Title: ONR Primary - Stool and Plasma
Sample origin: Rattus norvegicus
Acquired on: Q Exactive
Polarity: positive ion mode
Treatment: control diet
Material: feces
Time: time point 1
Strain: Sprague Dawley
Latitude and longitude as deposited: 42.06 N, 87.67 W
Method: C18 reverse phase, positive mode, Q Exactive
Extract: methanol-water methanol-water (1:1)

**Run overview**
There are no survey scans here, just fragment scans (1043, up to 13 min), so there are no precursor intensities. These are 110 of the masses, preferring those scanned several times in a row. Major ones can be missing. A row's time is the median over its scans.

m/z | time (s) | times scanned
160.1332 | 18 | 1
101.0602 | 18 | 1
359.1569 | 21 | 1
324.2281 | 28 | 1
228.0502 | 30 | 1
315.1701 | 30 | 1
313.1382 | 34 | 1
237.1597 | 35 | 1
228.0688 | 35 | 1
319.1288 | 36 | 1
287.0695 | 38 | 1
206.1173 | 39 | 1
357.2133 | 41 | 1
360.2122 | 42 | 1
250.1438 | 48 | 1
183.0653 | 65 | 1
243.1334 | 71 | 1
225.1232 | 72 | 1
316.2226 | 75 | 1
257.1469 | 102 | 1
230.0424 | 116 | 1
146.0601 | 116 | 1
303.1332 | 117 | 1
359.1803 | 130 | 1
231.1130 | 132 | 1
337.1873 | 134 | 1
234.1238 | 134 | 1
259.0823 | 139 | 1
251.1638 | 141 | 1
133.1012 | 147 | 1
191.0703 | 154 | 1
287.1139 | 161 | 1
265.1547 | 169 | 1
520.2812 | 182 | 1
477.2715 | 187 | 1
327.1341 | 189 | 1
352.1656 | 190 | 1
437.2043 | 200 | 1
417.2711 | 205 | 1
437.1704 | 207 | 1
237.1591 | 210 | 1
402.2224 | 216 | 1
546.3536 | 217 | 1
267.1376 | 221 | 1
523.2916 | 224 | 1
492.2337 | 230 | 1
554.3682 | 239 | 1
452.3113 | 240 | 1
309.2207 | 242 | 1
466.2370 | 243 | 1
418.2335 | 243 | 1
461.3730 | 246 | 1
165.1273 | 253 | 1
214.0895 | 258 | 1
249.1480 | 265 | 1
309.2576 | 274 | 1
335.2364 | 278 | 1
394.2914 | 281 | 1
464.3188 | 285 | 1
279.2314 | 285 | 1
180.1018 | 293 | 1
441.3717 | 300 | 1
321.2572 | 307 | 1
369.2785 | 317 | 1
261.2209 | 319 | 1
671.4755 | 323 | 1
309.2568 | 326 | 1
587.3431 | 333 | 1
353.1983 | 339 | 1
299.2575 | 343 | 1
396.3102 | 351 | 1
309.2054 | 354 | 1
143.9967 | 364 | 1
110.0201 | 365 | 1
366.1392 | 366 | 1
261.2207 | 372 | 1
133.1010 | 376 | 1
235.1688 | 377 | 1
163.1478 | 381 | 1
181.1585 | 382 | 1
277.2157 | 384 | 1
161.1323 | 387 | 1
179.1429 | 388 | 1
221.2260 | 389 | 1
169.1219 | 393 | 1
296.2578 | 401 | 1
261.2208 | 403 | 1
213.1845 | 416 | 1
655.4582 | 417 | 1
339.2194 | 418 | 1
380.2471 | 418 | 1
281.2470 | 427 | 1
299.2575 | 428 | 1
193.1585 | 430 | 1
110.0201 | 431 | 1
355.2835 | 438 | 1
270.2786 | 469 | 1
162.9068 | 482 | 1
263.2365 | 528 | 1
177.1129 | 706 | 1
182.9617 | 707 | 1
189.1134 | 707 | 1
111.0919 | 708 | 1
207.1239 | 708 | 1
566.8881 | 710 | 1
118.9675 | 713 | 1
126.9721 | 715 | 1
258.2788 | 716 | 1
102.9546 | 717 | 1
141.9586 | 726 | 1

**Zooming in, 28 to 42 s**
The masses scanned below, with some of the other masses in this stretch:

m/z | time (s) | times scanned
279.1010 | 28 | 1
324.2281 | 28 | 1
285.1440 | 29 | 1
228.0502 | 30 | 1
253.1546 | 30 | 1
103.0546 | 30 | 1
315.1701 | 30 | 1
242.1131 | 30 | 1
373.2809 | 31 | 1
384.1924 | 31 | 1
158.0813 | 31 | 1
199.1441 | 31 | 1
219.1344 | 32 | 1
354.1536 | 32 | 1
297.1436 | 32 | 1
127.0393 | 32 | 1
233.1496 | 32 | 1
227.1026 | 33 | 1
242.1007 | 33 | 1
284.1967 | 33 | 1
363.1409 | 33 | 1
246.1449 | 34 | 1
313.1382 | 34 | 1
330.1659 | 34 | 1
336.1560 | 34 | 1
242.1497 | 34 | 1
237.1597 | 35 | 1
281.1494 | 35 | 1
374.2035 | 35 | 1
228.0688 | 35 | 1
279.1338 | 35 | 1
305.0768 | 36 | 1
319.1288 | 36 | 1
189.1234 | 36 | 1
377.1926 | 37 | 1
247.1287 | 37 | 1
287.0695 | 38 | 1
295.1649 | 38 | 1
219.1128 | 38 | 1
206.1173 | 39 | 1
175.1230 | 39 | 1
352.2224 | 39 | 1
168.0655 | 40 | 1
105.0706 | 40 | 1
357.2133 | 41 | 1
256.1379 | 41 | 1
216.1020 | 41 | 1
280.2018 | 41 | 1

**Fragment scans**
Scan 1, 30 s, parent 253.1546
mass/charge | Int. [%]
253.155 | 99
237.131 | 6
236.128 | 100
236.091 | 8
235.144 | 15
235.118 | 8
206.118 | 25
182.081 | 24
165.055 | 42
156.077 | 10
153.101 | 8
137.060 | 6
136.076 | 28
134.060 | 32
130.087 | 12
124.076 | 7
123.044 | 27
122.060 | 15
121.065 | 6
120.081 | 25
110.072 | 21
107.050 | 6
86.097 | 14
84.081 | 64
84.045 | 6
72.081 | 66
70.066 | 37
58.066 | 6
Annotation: Likely formula C13H20N2O3 ([M+H]+, ion C13H21N2O3+).
Annotated peaks: m/z 58.066 C3H8N+; m/z 70.066 C4H8N+; m/z 72.081 C4H10N+; m/z 84.045 C4H6NO+; m/z 84.081 C5H10N+; m/z 86.097 C5H12N+; m/z 107.050 C7H7O+; m/z 120.081 C8H10N+; m/z 121.065 C8H9O+; m/z 122.060 C7H8NO+; m/z 123.044 C7H7O2+; m/z 124.076 C7H10NO+; m/z 130.087 C6H12NO2+; m/z 134.060 C8H8NO+; m/z 136.076 C8H10NO+; m/z 137.060 C8H9O2+; m/z 165.055 C9H9O3+ (loss of C4H12N2); m/z 182.081 C9H12NO3+ (loss of C4H9N); m/z 206.118 C12H16NO2+ (loss of CH5NO); m/z 235.144 C13H19N2O2+ (loss of H2O); m/z 236.128 C13H18NO3+ (loss of NH3); m/z 253.155 C13H21N2O3+ (precursor)
Possible structures for C13H20N2O3 [M+H]+ (probability): NCCCCNC(Cc1ccc(O)cc1)C(=O)O 0.27; N-(4-aminobutyl)-3-(3,4-dihydroxyphenyl)propanimidic acid, NCCCCNC(=O)CCc1ccc(O)c(O)c1 0.08; NCCCCNC(=O)C(O)Cc1ccc(O)cc1 (in silico) 0.04; none of these 0.61

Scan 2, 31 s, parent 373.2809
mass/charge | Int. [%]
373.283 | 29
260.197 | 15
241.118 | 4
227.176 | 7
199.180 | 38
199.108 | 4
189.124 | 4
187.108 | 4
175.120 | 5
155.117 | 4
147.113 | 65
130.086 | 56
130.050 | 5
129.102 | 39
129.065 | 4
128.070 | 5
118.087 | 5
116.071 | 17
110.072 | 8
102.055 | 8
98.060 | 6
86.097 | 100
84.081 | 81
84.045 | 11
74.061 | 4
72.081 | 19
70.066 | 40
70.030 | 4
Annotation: Neutral formula C18H36N4O4 ([M+H]+); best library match isoleucylisoleucyllysine, SMILES CCC(C)C(N)C(=O)NC(C(=O)NC(CCCCN)C(=O)O)C(C)CC. No standard was run, so an isomer is possible.
Annotated peaks: m/z 70.066 C4H8N+; m/z 72.081 C4H10N+; m/z 74.061 C3H8NO+; m/z 84.045 C4H6NO+; m/z 84.081 C5H10N+; m/z 86.097 C5H12N+; m/z 102.055 C4H8NO2+; m/z 110.072 C5H8N3+; m/z 116.071 C5H10NO2+; m/z 118.087 C5H12NO2+; m/z 128.070 C6H10NO2+; m/z 129.102 C6H13N2O+; m/z 130.050 C5H8NO3+; m/z 130.086 C6H12NO2+; m/z 147.113 C6H15N2O2+; m/z 199.180 C11H23N2O+; m/z 227.176 C12H23N2O2+; m/z 260.197 C12H26N3O3+; m/z 373.283 C18H37N4O4+ (precursor)

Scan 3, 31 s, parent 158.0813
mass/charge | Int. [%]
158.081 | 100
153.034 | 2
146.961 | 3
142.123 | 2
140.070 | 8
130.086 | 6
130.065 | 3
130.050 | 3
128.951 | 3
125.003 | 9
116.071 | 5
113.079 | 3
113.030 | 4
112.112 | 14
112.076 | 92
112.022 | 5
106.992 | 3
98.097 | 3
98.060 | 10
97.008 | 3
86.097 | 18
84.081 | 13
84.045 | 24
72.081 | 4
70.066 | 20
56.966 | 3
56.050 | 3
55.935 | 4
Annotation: Ion formula C7H12NO3+; adduct and structure open.
Annotated peaks: m/z 70.066 C4H8N+ (loss of C3H4O3); m/z 72.081 C4H10N+ (loss of C3H2O3); m/z 84.045 C4H6NO+ (loss of C3H6O2); m/z 84.081 C5H10N+ (loss of C2H2O3); m/z 86.097 C5H12N+ (loss of C2O3); m/z 98.060 C5H8NO+ (loss of C2H4O2); m/z 112.076 C6H10NO+ (loss of CH2O2); m/z 116.071 C5H10NO2+ (loss of C2H2O); m/z 130.086 C6H12NO2+ (loss of CO); m/z 140.070 C7H10NO2+ (loss of H2O); m/z 158.081 C7H12NO3+ (precursor)
Possible structures (probability): 2-(ethylamino)pentanedioic acid, CCNC(CCC(=O)O)C(=O)O as [M+H-H2O]+ 0.10; 1-ethyl-5-oxopyrrolidine-2-carboxylic acid, CCN1C(=O)CCC1C(=O)O as [M+H]+ 0.06; none of these 0.84

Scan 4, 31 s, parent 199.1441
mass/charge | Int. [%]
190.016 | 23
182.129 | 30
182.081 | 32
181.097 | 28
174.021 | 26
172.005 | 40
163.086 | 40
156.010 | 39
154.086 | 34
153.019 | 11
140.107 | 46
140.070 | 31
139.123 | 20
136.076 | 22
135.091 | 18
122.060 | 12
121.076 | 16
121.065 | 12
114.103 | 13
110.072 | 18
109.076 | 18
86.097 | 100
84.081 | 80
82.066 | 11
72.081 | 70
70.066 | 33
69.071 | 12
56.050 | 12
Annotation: Tentative composition C10H19N2O2+.
Annotated peaks: m/z 56.050 C3H6N+; m/z 69.071 C5H9+; m/z 70.066 C4H8N+; m/z 72.081 C4H10N+; m/z 82.066 C5H8N+; m/z 84.081 C5H10N+; m/z 86.097 C5H12N+; m/z 109.076 C6H9N2+ (loss of C4H10O2); m/z 121.065 C8H9O+; m/z 121.076 C7H9N2+; m/z 122.060 C7H8NO+; m/z 135.091 C8H11N2+; m/z 136.076 C8H10NO+; m/z 139.123 C8H15N2+ (loss of C2H4O2); m/z 140.070 C7H10NO2+ (loss of C3H9N); m/z 140.107 C8H14NO+ (loss of C2H5NO); m/z 154.086 C8H12NO2+ (loss of C2H7N)

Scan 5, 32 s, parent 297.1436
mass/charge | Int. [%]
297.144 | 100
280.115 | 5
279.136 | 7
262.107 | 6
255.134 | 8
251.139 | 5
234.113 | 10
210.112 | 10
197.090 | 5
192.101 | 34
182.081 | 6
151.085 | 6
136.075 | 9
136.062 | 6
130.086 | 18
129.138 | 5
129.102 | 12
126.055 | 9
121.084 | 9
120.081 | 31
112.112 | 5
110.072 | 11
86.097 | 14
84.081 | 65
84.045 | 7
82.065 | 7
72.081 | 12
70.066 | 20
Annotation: Ion formula C14H21N2O5+; adduct and structure open.
Annotated peaks: m/z 70.066 C4H8N+; m/z 72.081 C4H10N+; m/z 82.065 C5H8N+; m/z 84.045 C4H6NO+; m/z 84.081 C5H10N+; m/z 86.097 C5H12N+; m/z 112.112 C7H14N+; m/z 120.081 C8H10N+; m/z 126.055 C6H8NO2+; m/z 129.102 C6H13N2O+; m/z 129.138 C7H17N2+; m/z 130.086 C6H12NO2+; m/z 136.062 C4H10NO4+; m/z 136.075 C8H10NO+; m/z 182.081 C9H12NO3+; m/z 192.101 C11H14NO2+; m/z 210.112 C11H16NO3+ (loss of C3H5NO2); m/z 234.113 C13H16NO3+ (loss of CH5NO2); m/z 251.139 C13H19N2O3+ (loss of CH2O2); m/z 255.134 C12H19N2O4+ (loss of C2H2O); m/z 262.107 C14H16NO4+ (loss of H2O + NH3); m/z 297.144 C14H21N2O5+ (precursor)
Possible structures for C14H20N2O5 [M+H]+ (probability): NCCCC(NC(Cc1ccc(O)cc1)C(=O)O)C(=O)O 0.30; none of these 0.70

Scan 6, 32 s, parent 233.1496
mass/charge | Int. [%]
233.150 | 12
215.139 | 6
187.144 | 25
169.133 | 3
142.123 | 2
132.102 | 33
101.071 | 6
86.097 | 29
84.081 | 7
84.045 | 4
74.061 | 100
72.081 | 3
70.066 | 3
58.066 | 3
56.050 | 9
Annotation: Ion formula C10H21N2O4+; adduct and structure open.
Annotated peaks: m/z 56.050 C3H6N+; m/z 74.061 C3H8NO+; m/z 84.081 C5H10N+; m/z 86.097 C5H12N+; m/z 101.071 C4H9N2O+; m/z 132.102 C6H14NO2+; m/z 187.144 C9H19N2O2+ (loss of CH2O2); m/z 215.139 C10H19N2O3+ (loss of H2O); m/z 233.150 C10H21N2O4+ (precursor)

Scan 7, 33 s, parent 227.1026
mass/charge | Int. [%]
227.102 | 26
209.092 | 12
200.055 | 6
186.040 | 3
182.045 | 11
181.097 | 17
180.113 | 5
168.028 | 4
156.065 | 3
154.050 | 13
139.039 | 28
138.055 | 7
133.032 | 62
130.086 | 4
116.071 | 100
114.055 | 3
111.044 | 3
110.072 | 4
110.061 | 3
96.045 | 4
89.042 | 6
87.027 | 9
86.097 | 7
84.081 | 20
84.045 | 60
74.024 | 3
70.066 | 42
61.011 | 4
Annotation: Likely formula C10H14N2O4 ([M+H]+, ion C10H15N2O4+). Class: Carboxylic acids and derivatives.
Annotated peaks: m/z 70.066 C4H8N+; m/z 84.045 C4H6NO+; m/z 84.081 C5H10N+; m/z 86.097 C5H12N+; m/z 116.071 C5H10NO2+; m/z 138.055 C7H8NO2+ (loss of C3H7NO2); m/z 139.039 C7H7O3+ (loss of C3H8N2O); m/z 154.050 C7H8NO3+ (loss of C3H7NO); m/z 181.097 C9H13N2O2+ (loss of CH2O2); m/z 182.045 C8H8NO4+ (loss of C2H7N); m/z 209.092 C10H13N2O3+ (loss of H2O); m/z 227.102 C10H15N2O4+ (precursor)

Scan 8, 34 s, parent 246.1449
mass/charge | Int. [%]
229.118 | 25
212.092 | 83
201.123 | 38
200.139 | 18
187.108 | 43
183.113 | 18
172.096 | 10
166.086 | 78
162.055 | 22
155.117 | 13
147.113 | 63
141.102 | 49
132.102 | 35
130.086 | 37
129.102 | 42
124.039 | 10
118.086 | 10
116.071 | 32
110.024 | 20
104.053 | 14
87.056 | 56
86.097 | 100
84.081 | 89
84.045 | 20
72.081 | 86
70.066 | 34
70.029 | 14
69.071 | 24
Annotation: Likely formula C10H19N3O4 ([M+H]+, ion C10H20N3O4+). Class: Carboxylic acids and derivatives.
Annotated peaks: m/z 69.071 C5H9+; m/z 70.029 C3H4NO+; m/z 70.066 C4H8N+; m/z 72.081 C4H10N+; m/z 84.045 C4H6NO+; m/z 84.081 C5H10N+; m/z 86.097 C5H12N+; m/z 87.056 C3H7N2O+; m/z 110.024 C5H4NO2+; m/z 116.071 C5H10NO2+; m/z 118.086 C5H12NO2+; m/z 124.039 C6H6NO2+; m/z 129.102 C6H13N2O+; m/z 130.086 C6H12NO2+; m/z 132.102 C6H14NO2+; m/z 141.102 C7H13N2O+; m/z 147.113 C6H15N2O2+ (loss of C4H5NO2); m/z 155.117 C8H15N2O+ (loss of C2H5NO3); m/z 166.086 C9H12NO2+; m/z 183.113 C9H15N2O2+ (loss of CH5NO2); m/z 187.108 C8H15N2O3+ (loss of C2H5NO); m/z 200.139 C9H18N3O2+ (loss of CH2O2); m/z 201.123 C9H17N2O3+ (loss of CH3NO); m/z 229.118 C10H17N2O4+ (loss of NH3)
Possible structures for C10H19N3O4 [M+H]+ (probability): Asparaginyl-Isoleucine, CCC(C)C(NC(=O)C(N)CC(N)=O)C(=O)O 0.26; Asn-Leu, CC(C)CC(NC(=O)C(N)CC(N)=O)C(=O)O 0.12; none of these 0.62

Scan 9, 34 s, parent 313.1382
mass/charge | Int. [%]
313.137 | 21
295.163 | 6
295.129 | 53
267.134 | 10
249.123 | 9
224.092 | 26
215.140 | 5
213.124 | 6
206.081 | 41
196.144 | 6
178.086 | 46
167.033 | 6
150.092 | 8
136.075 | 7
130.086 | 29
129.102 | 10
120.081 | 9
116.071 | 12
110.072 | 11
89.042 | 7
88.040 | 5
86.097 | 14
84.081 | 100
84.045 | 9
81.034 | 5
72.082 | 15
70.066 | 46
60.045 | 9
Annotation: Tentative composition C14H21N2O6+.
Annotated peaks: m/z 60.045 C2H6NO+; m/z 70.066 C4H8N+; m/z 72.082 C4H10N+; m/z 81.034 C5H5O+; m/z 84.045 C4H6NO+; m/z 84.081 C5H10N+; m/z 86.097 C5H12N+; m/z 88.040 C3H6NO2+; m/z 116.071 C5H10NO2+; m/z 120.081 C8H10N+; m/z 129.102 C6H13N2O+; m/z 130.086 C6H12NO2+; m/z 136.075 C8H10NO+; m/z 150.092 C9H12NO+; m/z 167.033 C8H7O4+; m/z 178.086 C10H12NO2+; m/z 206.081 C11H12NO3+; m/z 213.124 C10H17N2O3+; m/z 215.140 C10H19N2O3+ (loss of C4H2O3); m/z 224.092 C11H14NO4+ (loss of C3H7NO2); m/z 249.123 C13H17N2O3+ (loss of CH2O2 + H2O); m/z 267.134 C13H19N2O4+ (loss of CH2O2); m/z 295.129 C14H19N2O5+ (loss of H2O); m/z 313.137 C14H21N2O6+ (precursor)

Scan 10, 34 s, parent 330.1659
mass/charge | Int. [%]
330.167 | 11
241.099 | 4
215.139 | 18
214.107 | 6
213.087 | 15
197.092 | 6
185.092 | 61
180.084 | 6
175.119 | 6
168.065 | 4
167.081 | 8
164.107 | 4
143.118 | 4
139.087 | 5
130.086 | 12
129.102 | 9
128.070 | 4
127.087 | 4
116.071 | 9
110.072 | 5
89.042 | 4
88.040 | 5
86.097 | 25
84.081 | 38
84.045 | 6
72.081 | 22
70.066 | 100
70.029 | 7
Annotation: Likely formula C14H23N3O6 ([M+H]+, ion C14H24N3O6+).
Annotated peaks: m/z 70.029 C3H4NO+; m/z 70.066 C4H8N+; m/z 72.081 C4H10N+; m/z 84.045 C4H6NO+; m/z 84.081 C5H10N+; m/z 86.097 C5H12N+; m/z 88.040 C3H6NO2+; m/z 110.072 C5H8N3+; m/z 116.071 C5H10NO2+; m/z 127.087 C6H11N2O+; m/z 129.102 C6H13N2O+; m/z 130.086 C6H12NO2+; m/z 139.087 C7H11N2O+; m/z 164.107 C10H14NO+; m/z 167.081 C8H11N2O2+; m/z 185.092 C8H13N2O3+; m/z 197.092 C9H13N2O3+; m/z 213.087 C9H13N2O4+; m/z 214.107 C10H16NO4+; m/z 215.139 C10H19N2O3+; m/z 330.167 C14H24N3O6+ (precursor)

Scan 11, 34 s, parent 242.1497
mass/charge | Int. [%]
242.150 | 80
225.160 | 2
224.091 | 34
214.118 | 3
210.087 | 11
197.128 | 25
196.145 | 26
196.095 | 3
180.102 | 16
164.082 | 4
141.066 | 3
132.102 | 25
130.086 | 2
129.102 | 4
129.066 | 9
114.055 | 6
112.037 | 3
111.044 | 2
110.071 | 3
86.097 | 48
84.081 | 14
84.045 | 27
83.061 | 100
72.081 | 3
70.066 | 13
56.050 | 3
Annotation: Ion formula C11H20N3O3+; adduct and structure open.
Annotated peaks: m/z 70.066 C4H8N+; m/z 83.061 C4H7N2+; m/z 84.045 C4H6NO+; m/z 84.081 C5H10N+; m/z 86.097 C5H12N+; m/z 114.055 C5H8NO2+; m/z 129.066 C5H9N2O2+; m/z 129.102 C6H13N2O+; m/z 132.102 C6H14NO2+; m/z 164.082 C8H10N3O+; m/z 180.102 C10H14NO2+ (loss of CH6N2O); m/z 196.145 C10H18N3O+ (loss of CH2O2); m/z 197.128 C10H17N2O2+ (loss of CH3NO); m/z 242.150 C11H20N3O3+ (precursor)
Possible structures (probability): Gln-Leu, CC(C)CC(NC(=O)C(N)CCC(N)=O)C(=O)O as [M+H-H2O]+ 0.08; CC(C)CC1NC(=O)C(CCC(N)=O)NC1=O as [M+H]+ 0.06; Gln-Ile, CCC(C)C(NC(=O)C(N)CCC(N)=O)C(=O)O as [M+H-H2O]+ 0.03; none of these 0.83

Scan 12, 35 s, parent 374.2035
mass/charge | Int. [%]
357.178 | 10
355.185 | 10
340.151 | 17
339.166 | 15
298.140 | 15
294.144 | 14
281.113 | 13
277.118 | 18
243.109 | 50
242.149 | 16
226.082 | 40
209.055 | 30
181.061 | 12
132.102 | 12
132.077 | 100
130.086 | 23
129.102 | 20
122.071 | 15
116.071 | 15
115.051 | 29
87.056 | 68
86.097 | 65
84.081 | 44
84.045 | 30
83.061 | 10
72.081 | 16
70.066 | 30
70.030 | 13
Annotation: Likely formula C15H27N5O6 ([M+H]+, ion C15H28N5O6+). Class: Polypeptides.
Annotated peaks: m/z 70.030 C3H4NO+; m/z 70.066 C4H8N+; m/z 72.081 C4H10N+; m/z 83.061 C4H7N2+; m/z 84.045 C4H6NO+; m/z 84.081 C5H10N+; m/z 86.097 C5H12N+; m/z 87.056 C3H7N2O+; m/z 115.051 C4H7N2O2+; m/z 116.071 C5H10NO2+; m/z 122.071 C6H8N3+; m/z 129.102 C6H13N2O+; m/z 130.086 C6H12NO2+; m/z 132.077 C4H10N3O2+; m/z 132.102 C6H14NO2+; m/z 181.061 C8H9N2O3+; m/z 226.082 C9H12N3O4+; m/z 242.149 C11H20N3O3+; m/z 243.109 C9H15N4O4+; m/z 277.118 C14H17N2O4+; m/z 281.113 C13H17N2O5+; m/z 294.144 C14H20N3O4+; m/z 298.140 C13H20N3O5+ (loss of C2H8N2O); m/z 339.166 C15H23N4O5+ (loss of H2O + NH3); m/z 357.178 C15H25N4O6+ (loss of NH3)
Possible structures for C15H27N5O6 [M+H]+ (probability): Asn-Gln-Ile, CCC(C)C(NC(=O)C(CCC(N)=O)NC(=O)C(N)CC(N)=O)C(=O)O 0.09; Asn-Gln-Leu, CC(C)CC(NC(=O)C(CCC(N)=O)NC(=O)C(N)CC(N)=O)C(=O)O 0.07; none of these 0.84

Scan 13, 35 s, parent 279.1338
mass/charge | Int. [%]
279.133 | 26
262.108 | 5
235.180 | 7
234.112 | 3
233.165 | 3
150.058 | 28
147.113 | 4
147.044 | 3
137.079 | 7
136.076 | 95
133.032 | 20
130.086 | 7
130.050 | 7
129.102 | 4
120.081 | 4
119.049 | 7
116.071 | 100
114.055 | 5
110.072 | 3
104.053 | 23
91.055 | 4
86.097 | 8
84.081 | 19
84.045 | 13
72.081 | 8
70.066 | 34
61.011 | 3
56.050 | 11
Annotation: Formula C14H18N2O4, ion [M+H]+. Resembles tyrosyl-proline (NC(Cc1ccc(O)cc1)C(=O)N1CCCC1C(=O)O) but not peak for peak; possibly an isomer.
Annotated peaks: m/z 70.066 C4H8N+; m/z 72.081 C4H10N+; m/z 84.045 C4H6NO+; m/z 84.081 C5H10N+; m/z 86.097 C5H12N+; m/z 91.055 C7H7+; m/z 114.055 C5H8NO2+; m/z 116.071 C5H10NO2+; m/z 119.049 C8H7O+; m/z 120.081 C8H10N+; m/z 136.076 C8H10NO+; m/z 147.044 C9H7O2+; m/z 234.112 C13H16NO3+ (loss of CH3NO); m/z 262.108 C14H16NO4+ (loss of NH3); m/z 279.133 C14H19N2O4+ (precursor)

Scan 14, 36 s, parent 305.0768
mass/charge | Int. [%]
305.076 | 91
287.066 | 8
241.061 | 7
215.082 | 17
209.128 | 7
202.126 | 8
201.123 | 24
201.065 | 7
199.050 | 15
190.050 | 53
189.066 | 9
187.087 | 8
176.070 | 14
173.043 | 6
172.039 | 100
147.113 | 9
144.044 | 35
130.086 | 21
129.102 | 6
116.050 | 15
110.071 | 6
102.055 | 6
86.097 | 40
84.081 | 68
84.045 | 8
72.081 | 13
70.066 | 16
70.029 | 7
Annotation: Likely formula C14H12N2O6 ([M+H]+, ion C14H13N2O6+). Class: Carboxylic acids and derivatives.
Annotated peaks: m/z 70.029 C3H4NO+; m/z 70.066 C4H8N+; m/z 84.045 C4H6NO+; m/z 102.055 C4H8NO2+; m/z 116.050 C8H6N+; m/z 144.044 C9H6NO+; m/z 172.039 C10H6NO2+; m/z 187.087 C11H11N2O+; m/z 189.066 C10H9N2O2+; m/z 190.050 C10H8NO3+; m/z 199.050 C11H7N2O2+; m/z 215.082 C12H11N2O2+ (loss of C2H2O4); m/z 241.061 C13H9N2O3+ (loss of CH2O2 + H2O); m/z 287.066 C14H11N2O5+ (loss of H2O); m/z 305.076 C14H13N2O6+ (precursor)

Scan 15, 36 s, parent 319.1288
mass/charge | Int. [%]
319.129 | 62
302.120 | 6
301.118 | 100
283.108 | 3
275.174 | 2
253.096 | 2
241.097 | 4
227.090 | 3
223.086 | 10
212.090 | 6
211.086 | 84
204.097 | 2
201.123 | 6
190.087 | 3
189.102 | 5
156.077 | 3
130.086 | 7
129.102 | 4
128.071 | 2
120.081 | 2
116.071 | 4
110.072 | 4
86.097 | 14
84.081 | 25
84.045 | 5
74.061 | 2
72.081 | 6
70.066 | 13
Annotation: Likely formula C16H18N2O5 ([M+H]+, ion C16H19N2O5+).
Annotated peaks: m/z 70.066 C4H8N+; m/z 72.081 C4H10N+; m/z 84.045 C4H6NO+; m/z 84.081 C5H10N+; m/z 86.097 C5H12N+; m/z 130.086 C6H12NO2+; m/z 189.102 C11H13N2O+; m/z 211.086 C13H11N2O+; m/z 223.086 C14H11N2O+; m/z 241.097 C14H13N2O2+ (loss of C2H6O3); m/z 301.118 C16H17N2O4+ (loss of H2O); m/z 319.129 C16H19N2O5+ (precursor)
Possible structures for C16H18N2O5 [M+H]+ (probability): 1-(9H-pyrido[3,4-b]indol-1-yl)pentane-1,2,3,4,5-pentol, OCC(O)C(O)C(O)C(O)c1nccc2c1[nH]c1ccccc12 (in silico) 0.11; OCc1cc2c([nH]c3ccccc32)c(C(O)C(O)C(O)CO)n1 0.06; 1-(1H-perimidin-2-yl)pentane-1,2,3,4,5-pentol, OCC(O)C(O)C(O)C(O)C1=Nc2cccc3cccc(c23)N1 0.04; none of these 0.79

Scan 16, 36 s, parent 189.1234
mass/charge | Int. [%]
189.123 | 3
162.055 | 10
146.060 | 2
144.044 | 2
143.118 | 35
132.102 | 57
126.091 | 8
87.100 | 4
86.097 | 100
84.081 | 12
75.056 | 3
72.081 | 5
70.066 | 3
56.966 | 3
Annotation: Likely formula C8H16N2O3 ([M+H]+, ion C8H17N2O3+). Class: Carboxylic acids and derivatives.
Annotated peaks: m/z 72.081 C4H10N+; m/z 84.081 C5H10N+; m/z 86.097 C5H12N+; m/z 126.091 C7H12NO+ (loss of CH5NO2); m/z 132.102 C6H14NO2+ (loss of C2H3NO); m/z 143.118 C7H15N2O+ (loss of CH2O2); m/z 189.123 C8H17N2O3+ (precursor)
Possible structures for C8H16N2O3 [M+H]+ (probability): Gly-Ile, CCC(C)C(NC(=O)CN)C(=O)O 0.15; Gly-Leu, CC(C)CC(NC(=O)CN)C(=O)O 0.12; none of these 0.73

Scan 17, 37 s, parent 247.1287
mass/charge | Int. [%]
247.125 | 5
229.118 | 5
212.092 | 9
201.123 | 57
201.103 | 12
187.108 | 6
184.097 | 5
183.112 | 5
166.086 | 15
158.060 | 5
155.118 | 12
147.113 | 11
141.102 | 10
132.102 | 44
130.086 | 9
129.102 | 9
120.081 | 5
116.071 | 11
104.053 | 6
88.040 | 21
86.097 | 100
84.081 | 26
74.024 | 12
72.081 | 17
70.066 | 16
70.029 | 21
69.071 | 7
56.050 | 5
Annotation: Likely formula C10H18N2O5 ([M+H]+, ion C10H19N2O5+).
Annotated peaks: m/z 56.050 C3H6N+; m/z 69.071 C5H9+; m/z 70.029 C3H4NO+; m/z 70.066 C4H8N+; m/z 72.081 C4H10N+; m/z 74.024 C2H4NO2+; m/z 84.081 C5H10N+; m/z 86.097 C5H12N+; m/z 88.040 C3H6NO2+; m/z 116.071 C5H10NO2+; m/z 120.081 C8H10N+; m/z 129.102 C6H13N2O+; m/z 130.086 C6H12NO2+; m/z 132.102 C6H14NO2+; m/z 141.102 C7H13N2O+; m/z 147.113 C6H15N2O2+; m/z 155.118 C8H15N2O+ (loss of C2H4O4); m/z 158.060 C10H8NO+; m/z 166.086 C9H12NO2+; m/z 183.112 C9H15N2O2+ (loss of CH2O2 + H2O); m/z 184.097 C9H14NO3+ (loss of CH5NO2); m/z 187.108 C8H15N2O3+ (loss of C2H4O2); m/z 201.123 C9H17N2O3+ (loss of CH2O2); m/z 212.092 C10H14NO4+ (loss of H2O + NH3)
Possible structures for C10H18N2O5 [M+H]+ (probability): beta-Aspartylleucine, CC(C)CC(NC(=O)CC(N)C(=O)O)C(=O)O 0.43; Asp-Ile, CCC(C)C(NC(=O)C(N)CC(=O)O)C(=O)O 0.03; none of these 0.54

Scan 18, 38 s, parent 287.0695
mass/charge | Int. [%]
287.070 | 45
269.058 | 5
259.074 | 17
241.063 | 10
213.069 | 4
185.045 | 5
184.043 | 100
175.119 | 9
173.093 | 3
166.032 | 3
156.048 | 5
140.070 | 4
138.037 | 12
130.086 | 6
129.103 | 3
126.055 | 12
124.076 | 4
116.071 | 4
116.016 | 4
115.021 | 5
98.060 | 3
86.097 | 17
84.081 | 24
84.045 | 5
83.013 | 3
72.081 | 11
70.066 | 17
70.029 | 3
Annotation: Ion formula C11H15N2O5S+; adduct and structure open.
Annotated peaks: m/z 70.066 C4H8N+; m/z 72.081 C4H10N+; m/z 84.045 C4H6NO+; m/z 84.081 C5H10N+; m/z 86.097 C5H12N+; m/z 115.021 C5H7OS+; m/z 116.016 C4H6NOS+; m/z 116.071 C5H10NO2+; m/z 126.055 C6H8NO2+; m/z 130.086 C6H12NO2+; m/z 138.037 C7H8NS+; m/z 140.070 C7H10NO2+; m/z 156.048 C7H10NOS+; m/z 184.043 C8H10NO2S+; m/z 259.074 C10H15N2O4S+ (loss of CO); m/z 287.070 C11H15N2O5S+ (precursor)

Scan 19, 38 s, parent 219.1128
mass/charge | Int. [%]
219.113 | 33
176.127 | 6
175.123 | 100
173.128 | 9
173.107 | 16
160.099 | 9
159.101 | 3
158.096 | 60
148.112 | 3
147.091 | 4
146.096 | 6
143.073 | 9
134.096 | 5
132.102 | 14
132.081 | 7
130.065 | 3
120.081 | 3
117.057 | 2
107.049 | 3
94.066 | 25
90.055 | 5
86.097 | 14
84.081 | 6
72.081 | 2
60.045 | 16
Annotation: Likely formula C12H14N2O2 ([M+H]+, ion C12H15N2O2+).
Annotated peaks: m/z 60.045 C2H6NO+; m/z 84.081 C5H10N+; m/z 90.055 C3H8NO2+; m/z 94.066 C6H8N+; m/z 132.081 C9H10N+ (loss of C3H5NO2); m/z 134.096 C9H12N+ (loss of C3H3NO2); m/z 146.096 C10H12N+ (loss of C2H3NO2); m/z 158.096 C11H12N+ (loss of CH3NO2); m/z 173.107 C11H13N2+ (loss of CH2O2); m/z 175.123 C11H15N2+ (loss of CO2); m/z 219.113 C12H15N2O2+ (precursor)

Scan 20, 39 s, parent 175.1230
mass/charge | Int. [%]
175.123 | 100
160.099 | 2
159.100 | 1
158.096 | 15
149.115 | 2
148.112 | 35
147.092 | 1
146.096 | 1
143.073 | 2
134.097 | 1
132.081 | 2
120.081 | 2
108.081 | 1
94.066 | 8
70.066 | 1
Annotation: Ion formula C11H15N2+; adduct and structure open. May be an in-source fragment.
Annotated peaks: m/z 94.066 C6H8N+ (loss of C5H7N); m/z 120.081 C8H10N+ (loss of C3H5N); m/z 132.081 C9H10N+ (loss of C2H5N); m/z 148.112 C10H14N+ (loss of HCN); m/z 158.096 C11H12N+ (loss of NH3); m/z 175.123 C11H15N2+ (precursor)

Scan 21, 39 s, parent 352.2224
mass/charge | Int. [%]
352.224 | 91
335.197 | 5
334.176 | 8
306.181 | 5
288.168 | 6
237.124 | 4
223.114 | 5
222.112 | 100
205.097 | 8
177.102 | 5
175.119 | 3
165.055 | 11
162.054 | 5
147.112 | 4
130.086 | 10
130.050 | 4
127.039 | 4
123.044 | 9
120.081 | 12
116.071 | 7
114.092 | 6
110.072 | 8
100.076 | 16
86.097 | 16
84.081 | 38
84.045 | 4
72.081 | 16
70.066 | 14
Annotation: Likely formula C18H29N3O4 ([M+H]+, ion C18H30N3O4+).
Annotated peaks: m/z 70.066 C4H8N+; m/z 72.081 C4H10N+; m/z 84.081 C5H10N+; m/z 86.097 C5H12N+; m/z 100.076 C5H10NO+; m/z 110.072 C5H8N3+; m/z 114.092 C6H12NO+; m/z 116.071 C5H10NO2+; m/z 120.081 C8H10N+; m/z 123.044 C7H7O2+; m/z 130.050 C5H8NO3+; m/z 130.086 C6H12NO2+; m/z 162.054 C9H8NO2+; m/z 165.055 C9H9O3+; m/z 177.102 C10H13N2O+; m/z 205.097 C11H13N2O2+; m/z 222.112 C12H16NO3+; m/z 306.181 C16H24N3O3+ (loss of C2H6O); m/z 335.197 C18H27N2O4+ (loss of NH3); m/z 352.224 C18H30N3O4+ (precursor)
Possible structures for C18H29N3O4 [M+H]+ (probability): CC(=O)NCCCCNCCCNC(=O)CCc1ccc(O)c(O)c1 (in silico) 0.15; CC(=O)NCCCNCCCCNC(=O)CCc1ccc(O)c(O)c1 (in silico) 0.06; none of these 0.79

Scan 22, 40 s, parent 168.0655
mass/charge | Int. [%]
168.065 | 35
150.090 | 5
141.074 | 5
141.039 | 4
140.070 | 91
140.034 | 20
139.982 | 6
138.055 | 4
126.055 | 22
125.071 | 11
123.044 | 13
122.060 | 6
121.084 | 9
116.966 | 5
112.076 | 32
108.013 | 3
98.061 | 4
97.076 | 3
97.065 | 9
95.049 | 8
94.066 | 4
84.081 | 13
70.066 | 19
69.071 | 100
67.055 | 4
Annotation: Ion formula C8H10NO3+; adduct and structure open.
Annotated peaks: m/z 69.071 C5H9+ (loss of C3HNO3); m/z 70.066 C4H8N+ (loss of C4H2O3); m/z 84.081 C5H10N+ (loss of C3O3); m/z 95.049 C6H7O+ (loss of C2H3NO2); m/z 97.065 C6H9O+ (loss of C2HNO2); m/z 98.061 C5H8NO+ (loss of C3H2O2); m/z 112.076 C6H10NO+ (loss of C2O2); m/z 122.060 C7H8NO+ (loss of CH2O2); m/z 123.044 C7H7O2+ (loss of CH3NO); m/z 126.055 C6H8NO2+ (loss of C2H2O); m/z 140.034 C6H6NO3+ (loss of C2H4); m/z 140.070 C7H10NO2+ (loss of CO); m/z 168.065 C8H10NO3+ (precursor)

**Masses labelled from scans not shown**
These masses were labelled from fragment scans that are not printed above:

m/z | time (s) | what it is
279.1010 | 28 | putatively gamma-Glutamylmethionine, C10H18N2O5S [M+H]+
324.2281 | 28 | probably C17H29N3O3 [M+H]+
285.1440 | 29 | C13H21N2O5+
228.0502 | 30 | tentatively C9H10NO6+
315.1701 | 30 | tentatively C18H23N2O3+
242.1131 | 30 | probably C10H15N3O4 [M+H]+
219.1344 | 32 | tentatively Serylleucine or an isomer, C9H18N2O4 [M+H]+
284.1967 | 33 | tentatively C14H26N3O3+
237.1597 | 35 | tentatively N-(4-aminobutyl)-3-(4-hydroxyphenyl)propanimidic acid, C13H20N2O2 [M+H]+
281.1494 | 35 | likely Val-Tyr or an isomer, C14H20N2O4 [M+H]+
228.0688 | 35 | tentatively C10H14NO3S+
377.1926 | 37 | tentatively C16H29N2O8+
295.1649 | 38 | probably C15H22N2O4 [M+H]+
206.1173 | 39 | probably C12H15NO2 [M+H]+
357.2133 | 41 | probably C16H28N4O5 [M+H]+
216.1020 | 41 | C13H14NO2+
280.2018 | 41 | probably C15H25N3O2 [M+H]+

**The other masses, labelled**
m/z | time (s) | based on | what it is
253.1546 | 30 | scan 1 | probably C13H20N2O3 [M+H]+
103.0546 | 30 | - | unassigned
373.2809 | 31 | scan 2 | putatively isoleucylisoleucyllysine or an isomer, C18H36N4O4 [M+H]+
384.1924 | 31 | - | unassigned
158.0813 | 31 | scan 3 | C7H12NO3+
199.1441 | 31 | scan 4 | tentatively C10H19N2O2+
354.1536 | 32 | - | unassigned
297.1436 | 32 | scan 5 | C14H21N2O5+
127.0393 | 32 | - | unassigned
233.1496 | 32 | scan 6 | C10H21N2O4+
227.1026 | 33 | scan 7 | probably C10H14N2O4 [M+H]+
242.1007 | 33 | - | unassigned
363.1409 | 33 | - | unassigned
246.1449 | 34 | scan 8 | probably C10H19N3O4 [M+H]+
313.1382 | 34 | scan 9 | tentatively C14H21N2O6+
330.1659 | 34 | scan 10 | probably C14H23N3O6 [M+H]+
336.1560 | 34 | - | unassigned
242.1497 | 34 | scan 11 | C11H20N3O3+
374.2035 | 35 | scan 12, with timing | probably C15H27N5O6 [M+H]+, though it may just be [M+Na]+ of the molecule that gives 352.2224 (C18H29N3O4)
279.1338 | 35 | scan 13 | tentatively tyrosyl-proline or an isomer, C14H18N2O4 [M+H]+
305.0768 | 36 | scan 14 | probably C14H12N2O6 [M+H]+
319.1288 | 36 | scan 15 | probably C16H18N2O5 [M+H]+
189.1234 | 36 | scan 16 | probably C8H16N2O3 [M+H]+
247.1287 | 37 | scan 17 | probably C10H18N2O5 [M+H]+
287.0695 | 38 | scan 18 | C11H15N2O5S+
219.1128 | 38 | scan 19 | probably C12H14N2O2 [M+H]+
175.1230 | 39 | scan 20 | C11H15N2+
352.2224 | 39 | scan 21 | probably C18H29N3O4 [M+H]+
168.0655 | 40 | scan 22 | C8H10NO3+
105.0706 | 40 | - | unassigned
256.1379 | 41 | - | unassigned